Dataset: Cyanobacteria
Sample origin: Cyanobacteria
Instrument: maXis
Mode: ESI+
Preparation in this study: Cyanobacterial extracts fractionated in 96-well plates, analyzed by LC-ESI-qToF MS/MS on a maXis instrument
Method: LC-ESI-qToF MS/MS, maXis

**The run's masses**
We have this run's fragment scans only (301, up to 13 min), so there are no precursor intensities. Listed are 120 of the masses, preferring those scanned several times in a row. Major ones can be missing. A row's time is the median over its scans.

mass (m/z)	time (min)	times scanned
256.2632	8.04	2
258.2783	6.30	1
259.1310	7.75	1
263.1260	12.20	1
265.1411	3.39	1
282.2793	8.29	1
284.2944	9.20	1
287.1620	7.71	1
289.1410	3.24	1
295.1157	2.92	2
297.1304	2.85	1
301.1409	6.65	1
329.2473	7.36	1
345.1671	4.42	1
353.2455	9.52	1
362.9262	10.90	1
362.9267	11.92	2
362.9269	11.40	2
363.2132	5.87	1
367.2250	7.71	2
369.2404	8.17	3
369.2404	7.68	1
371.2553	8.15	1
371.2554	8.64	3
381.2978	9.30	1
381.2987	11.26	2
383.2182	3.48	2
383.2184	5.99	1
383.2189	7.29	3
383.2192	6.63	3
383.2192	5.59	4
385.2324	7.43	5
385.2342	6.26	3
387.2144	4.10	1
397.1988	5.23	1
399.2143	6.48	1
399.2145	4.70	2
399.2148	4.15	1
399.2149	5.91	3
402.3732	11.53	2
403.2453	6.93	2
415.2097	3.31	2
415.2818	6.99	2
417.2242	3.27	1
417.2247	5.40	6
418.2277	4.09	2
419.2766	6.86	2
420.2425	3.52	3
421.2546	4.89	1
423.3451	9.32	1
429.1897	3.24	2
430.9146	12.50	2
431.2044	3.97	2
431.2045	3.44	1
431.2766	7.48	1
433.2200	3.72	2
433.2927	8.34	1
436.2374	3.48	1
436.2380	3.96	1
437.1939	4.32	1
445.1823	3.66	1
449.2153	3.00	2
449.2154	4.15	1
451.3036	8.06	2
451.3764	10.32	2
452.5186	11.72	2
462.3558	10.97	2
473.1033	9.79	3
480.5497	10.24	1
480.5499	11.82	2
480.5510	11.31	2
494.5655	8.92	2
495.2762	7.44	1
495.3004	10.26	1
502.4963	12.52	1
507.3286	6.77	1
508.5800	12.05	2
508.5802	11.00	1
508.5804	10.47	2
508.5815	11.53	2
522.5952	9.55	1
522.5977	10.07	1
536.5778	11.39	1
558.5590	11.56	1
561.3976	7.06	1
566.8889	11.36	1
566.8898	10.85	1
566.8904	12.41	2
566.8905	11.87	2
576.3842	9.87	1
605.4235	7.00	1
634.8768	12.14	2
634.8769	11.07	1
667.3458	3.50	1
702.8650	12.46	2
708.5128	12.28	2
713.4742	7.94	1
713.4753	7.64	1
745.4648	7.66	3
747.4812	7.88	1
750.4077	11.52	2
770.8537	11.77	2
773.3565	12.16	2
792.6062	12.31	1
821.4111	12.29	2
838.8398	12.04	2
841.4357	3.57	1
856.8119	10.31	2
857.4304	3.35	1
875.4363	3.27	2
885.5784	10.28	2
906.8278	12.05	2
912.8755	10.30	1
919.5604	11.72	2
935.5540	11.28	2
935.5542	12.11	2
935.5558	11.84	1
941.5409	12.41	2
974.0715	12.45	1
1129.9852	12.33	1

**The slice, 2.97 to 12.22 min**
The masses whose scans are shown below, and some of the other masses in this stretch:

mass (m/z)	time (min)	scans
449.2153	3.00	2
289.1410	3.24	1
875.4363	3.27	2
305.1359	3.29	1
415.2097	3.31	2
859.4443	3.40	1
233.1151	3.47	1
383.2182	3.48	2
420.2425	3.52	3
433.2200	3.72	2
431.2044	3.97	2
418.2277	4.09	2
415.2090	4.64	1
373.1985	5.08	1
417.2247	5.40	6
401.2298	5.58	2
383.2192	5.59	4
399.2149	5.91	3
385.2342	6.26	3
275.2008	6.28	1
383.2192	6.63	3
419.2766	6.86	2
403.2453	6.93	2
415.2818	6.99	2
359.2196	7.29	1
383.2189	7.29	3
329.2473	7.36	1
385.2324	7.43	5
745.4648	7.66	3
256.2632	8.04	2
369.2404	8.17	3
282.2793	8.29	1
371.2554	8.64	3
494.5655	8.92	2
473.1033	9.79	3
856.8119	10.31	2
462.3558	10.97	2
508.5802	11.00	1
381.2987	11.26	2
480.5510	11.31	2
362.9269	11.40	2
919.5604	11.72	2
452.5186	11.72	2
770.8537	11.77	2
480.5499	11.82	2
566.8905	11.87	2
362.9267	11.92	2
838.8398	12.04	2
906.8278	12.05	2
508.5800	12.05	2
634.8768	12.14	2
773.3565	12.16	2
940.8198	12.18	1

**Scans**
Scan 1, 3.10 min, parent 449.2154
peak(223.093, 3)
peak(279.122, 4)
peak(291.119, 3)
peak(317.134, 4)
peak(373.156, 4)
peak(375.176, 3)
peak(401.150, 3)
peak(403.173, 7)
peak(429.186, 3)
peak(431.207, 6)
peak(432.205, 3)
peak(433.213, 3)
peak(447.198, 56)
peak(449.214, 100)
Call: Tentative composition C22H34NaO8+.

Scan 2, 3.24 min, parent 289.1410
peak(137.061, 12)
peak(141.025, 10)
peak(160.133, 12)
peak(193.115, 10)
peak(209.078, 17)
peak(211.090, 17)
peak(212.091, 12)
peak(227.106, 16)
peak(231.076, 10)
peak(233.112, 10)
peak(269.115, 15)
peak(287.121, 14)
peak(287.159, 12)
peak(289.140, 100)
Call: Tentative composition C15H22NaO4+.

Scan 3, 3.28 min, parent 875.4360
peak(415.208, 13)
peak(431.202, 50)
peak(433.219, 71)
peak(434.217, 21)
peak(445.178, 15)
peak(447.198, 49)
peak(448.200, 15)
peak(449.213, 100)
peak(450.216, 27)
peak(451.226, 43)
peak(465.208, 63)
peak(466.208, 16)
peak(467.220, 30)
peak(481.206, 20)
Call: Tentative composition C44H68NaO16+.

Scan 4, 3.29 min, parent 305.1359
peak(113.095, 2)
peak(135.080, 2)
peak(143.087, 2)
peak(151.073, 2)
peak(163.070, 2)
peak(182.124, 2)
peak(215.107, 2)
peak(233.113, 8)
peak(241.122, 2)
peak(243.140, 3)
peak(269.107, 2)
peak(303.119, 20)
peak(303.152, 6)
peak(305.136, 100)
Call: Tentative composition C15H22NaO5+.

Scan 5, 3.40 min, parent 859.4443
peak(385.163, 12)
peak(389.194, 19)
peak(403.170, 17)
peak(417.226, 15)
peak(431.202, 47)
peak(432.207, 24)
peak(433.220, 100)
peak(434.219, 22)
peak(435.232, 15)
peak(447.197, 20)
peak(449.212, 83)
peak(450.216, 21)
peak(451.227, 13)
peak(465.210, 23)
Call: Tentative composition C44H68NaO15+.

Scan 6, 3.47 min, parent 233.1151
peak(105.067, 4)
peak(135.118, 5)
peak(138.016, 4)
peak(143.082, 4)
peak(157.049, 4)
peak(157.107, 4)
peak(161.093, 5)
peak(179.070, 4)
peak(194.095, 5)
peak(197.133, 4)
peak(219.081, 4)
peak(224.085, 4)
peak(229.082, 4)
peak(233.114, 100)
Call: Tentative composition C12H18NaO3+. Another ion of the same compound would help confirm this.

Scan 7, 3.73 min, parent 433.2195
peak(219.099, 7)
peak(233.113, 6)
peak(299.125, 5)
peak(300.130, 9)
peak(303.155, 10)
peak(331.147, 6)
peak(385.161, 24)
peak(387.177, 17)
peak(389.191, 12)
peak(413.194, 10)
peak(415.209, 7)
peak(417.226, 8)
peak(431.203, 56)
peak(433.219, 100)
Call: Ion C22H34NaO7+, likely [M+Na]+ of C22H34O7; structure open.
Assigned peaks:
219.099: C11H16NaO3+
233.113: C12H18NaO3+
299.125: C16H20NaO4+
303.155: C16H24NaO4+
387.177: C20H28NaO6+ (loss of C2H6O)
389.191: C20H30NaO6+ (loss of C2H4O)
415.209: C22H32NaO6+ (loss of H2O)
433.219: C22H34NaO7+ precursor

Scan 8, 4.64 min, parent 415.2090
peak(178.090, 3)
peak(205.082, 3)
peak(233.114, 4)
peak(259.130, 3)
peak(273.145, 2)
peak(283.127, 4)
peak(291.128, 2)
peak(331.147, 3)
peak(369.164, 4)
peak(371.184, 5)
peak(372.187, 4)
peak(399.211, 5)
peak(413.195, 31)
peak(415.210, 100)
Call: Tentative composition C22H32NaO6+.

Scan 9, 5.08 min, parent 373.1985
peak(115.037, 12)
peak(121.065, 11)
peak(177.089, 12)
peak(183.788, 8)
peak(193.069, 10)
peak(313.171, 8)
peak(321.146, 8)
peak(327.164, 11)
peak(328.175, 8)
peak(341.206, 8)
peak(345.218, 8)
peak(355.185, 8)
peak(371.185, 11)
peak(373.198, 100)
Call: Tentative composition C20H30NaO5+.

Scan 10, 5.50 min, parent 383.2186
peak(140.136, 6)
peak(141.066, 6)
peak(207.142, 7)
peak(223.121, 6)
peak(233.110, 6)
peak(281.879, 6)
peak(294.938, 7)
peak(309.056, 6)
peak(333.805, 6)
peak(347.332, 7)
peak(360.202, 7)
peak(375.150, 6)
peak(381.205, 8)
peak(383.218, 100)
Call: Tentative composition C22H32NaO4+. Another ion of the same compound would help confirm this.

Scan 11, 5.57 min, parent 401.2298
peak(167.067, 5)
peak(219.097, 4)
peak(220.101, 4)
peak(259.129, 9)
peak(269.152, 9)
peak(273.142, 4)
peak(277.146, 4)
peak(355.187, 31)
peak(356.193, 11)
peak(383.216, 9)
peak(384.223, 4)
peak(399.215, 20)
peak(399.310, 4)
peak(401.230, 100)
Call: Tentative composition C22H34NaO5+.
Assigned peaks:
167.067: C7H12NaO3+
219.097: C11H16NaO3+
259.129: C14H20NaO3+
269.152: C16H22NaO2+
277.146: C16H21O4+
355.187: C20H28NaO4+ (loss of C2H6O)
383.216: C22H32NaO4+ (loss of H2O)
401.230: C22H34NaO5+ precursor

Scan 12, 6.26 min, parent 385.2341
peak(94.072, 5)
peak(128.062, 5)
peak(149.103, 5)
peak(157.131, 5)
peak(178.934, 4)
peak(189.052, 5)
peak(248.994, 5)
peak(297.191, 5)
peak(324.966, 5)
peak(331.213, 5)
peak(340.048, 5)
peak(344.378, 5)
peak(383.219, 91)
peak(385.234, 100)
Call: Tentative composition C24H33O4+. This scan alone may not settle the call.

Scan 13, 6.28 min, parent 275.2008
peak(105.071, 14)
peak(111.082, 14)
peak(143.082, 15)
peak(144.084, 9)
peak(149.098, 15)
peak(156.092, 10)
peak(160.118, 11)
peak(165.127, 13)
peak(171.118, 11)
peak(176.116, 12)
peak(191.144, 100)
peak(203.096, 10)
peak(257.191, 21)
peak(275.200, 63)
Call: Tentative composition C18H27O2+.
Assigned peaks:
105.071: C8H9+
111.082: C7H11O+
165.127: C11H17O+
171.118: C13H15+
191.144: C13H19O+ (loss of C5H8O)
257.191: C18H25O+ (loss of H2O)
275.200: C18H27O2+ precursor
Candidates for C18H26O2 [M+H]+, with the chance of each:
Nandrolone, CC12CCC3C4CCC(=O)C=C4CCC3C1CCC2O: 0.18
CC12CCC3C4CCC(=O)C=C4CCC3C1CCCO2: 0.05
not listed: 0.77

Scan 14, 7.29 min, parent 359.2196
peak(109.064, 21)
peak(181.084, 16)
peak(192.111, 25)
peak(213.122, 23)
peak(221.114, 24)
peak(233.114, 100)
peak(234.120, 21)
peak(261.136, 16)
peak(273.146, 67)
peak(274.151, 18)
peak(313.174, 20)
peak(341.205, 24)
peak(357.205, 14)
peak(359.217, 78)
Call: Composition C20H32NaO4+; not identified further. Another ion of the same compound would help confirm this.
Assigned peaks:
221.114: C11H18NaO3+
233.114: C12H18NaO3+
313.174: C18H26NaO3+ (loss of C2H6O)
341.205: C20H30NaO3+ (loss of H2O)
359.217: C20H32NaO4+ precursor

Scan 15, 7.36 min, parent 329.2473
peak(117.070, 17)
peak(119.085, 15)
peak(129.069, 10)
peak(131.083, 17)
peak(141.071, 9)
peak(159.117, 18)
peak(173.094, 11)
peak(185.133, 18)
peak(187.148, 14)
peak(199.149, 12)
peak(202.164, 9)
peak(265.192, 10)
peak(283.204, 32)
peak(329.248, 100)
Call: Composition C22H33O2+; not identified further.
Assigned peaks:
117.070: C9H9+
119.085: C9H11+
129.069: C10H9+
141.071: C11H9+
159.117: C12H15+
173.094: C12H13O+
185.133: C14H17+
187.148: C14H19+
199.149: C15H19+
283.204: C20H27O+ (loss of C2H6O)
329.248: C22H33O2+ precursor

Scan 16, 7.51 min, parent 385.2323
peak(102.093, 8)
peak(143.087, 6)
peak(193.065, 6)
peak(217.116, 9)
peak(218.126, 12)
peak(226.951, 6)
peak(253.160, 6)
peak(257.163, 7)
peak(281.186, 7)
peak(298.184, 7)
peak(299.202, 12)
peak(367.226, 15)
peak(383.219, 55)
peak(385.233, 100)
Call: Tentative composition C22H34NaO4+. This scan alone may not settle the call.

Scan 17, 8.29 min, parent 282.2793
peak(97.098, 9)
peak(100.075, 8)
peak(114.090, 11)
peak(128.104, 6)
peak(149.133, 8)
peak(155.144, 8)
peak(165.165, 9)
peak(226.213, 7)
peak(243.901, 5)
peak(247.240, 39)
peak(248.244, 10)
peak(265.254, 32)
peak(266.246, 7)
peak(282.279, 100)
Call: Composition C18H36NO+; not identified further.
Assigned peaks:
100.075: C5H10NO+
114.090: C6H12NO+
149.133: C11H17+
155.144: C10H19O+
165.165: C12H21+
247.240: C18H31+ (loss of H2O + NH3)
265.254: C18H33O+ (loss of NH3)
266.246: C17H32NO+ (loss of CH4)
282.279: C18H36NO+ precursor

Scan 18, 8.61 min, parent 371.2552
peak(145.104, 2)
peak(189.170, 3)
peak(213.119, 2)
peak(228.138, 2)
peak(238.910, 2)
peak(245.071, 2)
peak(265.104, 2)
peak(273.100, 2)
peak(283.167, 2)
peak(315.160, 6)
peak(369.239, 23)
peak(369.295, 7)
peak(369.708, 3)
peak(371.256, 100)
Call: Tentative composition C22H36NaO3+. Another ion of the same compound would help confirm this.

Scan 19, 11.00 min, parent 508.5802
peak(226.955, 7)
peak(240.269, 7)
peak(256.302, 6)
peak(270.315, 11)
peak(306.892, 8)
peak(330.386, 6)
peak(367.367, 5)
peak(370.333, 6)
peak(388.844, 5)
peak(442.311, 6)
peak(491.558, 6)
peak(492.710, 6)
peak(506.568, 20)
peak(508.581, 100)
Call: Tentative composition C35H74N+.

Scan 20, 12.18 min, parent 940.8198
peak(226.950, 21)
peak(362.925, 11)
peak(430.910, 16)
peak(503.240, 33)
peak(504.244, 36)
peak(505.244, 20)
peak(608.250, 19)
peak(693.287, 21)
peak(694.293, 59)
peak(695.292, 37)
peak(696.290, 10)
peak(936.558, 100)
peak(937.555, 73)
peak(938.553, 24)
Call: Tentative composition C60H108NO6+. The selected precursor is its M+2 isotope peak.

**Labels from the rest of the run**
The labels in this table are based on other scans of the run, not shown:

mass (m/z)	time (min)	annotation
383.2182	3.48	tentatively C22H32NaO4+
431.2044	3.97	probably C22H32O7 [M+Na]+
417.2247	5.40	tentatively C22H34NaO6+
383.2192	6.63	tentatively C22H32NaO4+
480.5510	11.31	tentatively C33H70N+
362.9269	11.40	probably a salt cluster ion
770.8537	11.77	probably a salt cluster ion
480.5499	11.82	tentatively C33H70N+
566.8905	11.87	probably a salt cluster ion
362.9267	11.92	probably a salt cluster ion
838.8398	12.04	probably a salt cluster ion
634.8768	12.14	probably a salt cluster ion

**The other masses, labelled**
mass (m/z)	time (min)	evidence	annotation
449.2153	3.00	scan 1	tentatively C22H34NaO8+
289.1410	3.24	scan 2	tentatively C15H22NaO4+
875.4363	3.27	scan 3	tentatively C44H68NaO16+
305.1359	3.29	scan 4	tentatively C15H22NaO5+
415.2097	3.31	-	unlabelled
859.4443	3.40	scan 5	tentatively C44H68NaO15+
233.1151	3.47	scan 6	tentatively C12H18NaO3+
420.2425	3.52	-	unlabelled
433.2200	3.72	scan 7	probably C22H34O7 [M+Na]+
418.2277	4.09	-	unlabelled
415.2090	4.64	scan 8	tentatively C22H32NaO6+
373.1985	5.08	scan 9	tentatively C20H30NaO5+
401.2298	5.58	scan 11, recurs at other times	tentatively C22H34NaO5+ (perhaps background, or a peak's tail)
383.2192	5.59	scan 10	tentatively C22H32NaO4+
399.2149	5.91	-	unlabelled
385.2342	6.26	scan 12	tentatively C24H33O4+
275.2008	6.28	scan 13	tentatively C18H27O2+
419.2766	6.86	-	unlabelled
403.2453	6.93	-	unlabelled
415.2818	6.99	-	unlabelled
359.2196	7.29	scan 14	probably C20H32NaO4+
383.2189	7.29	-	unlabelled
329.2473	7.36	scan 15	C22H33O2+
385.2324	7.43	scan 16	tentatively C22H34NaO4+
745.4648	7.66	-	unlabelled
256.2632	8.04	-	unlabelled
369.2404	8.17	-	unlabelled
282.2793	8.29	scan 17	C18H36NO+
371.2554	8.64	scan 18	tentatively C22H36NaO3+
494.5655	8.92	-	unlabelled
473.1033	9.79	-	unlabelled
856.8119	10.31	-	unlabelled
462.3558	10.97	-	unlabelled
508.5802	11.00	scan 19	tentatively C35H74N+
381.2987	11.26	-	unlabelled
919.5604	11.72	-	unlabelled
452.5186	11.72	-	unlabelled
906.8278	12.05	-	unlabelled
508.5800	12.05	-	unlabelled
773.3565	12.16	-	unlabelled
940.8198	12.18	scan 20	perhaps an isotope peak of C60H108NO6+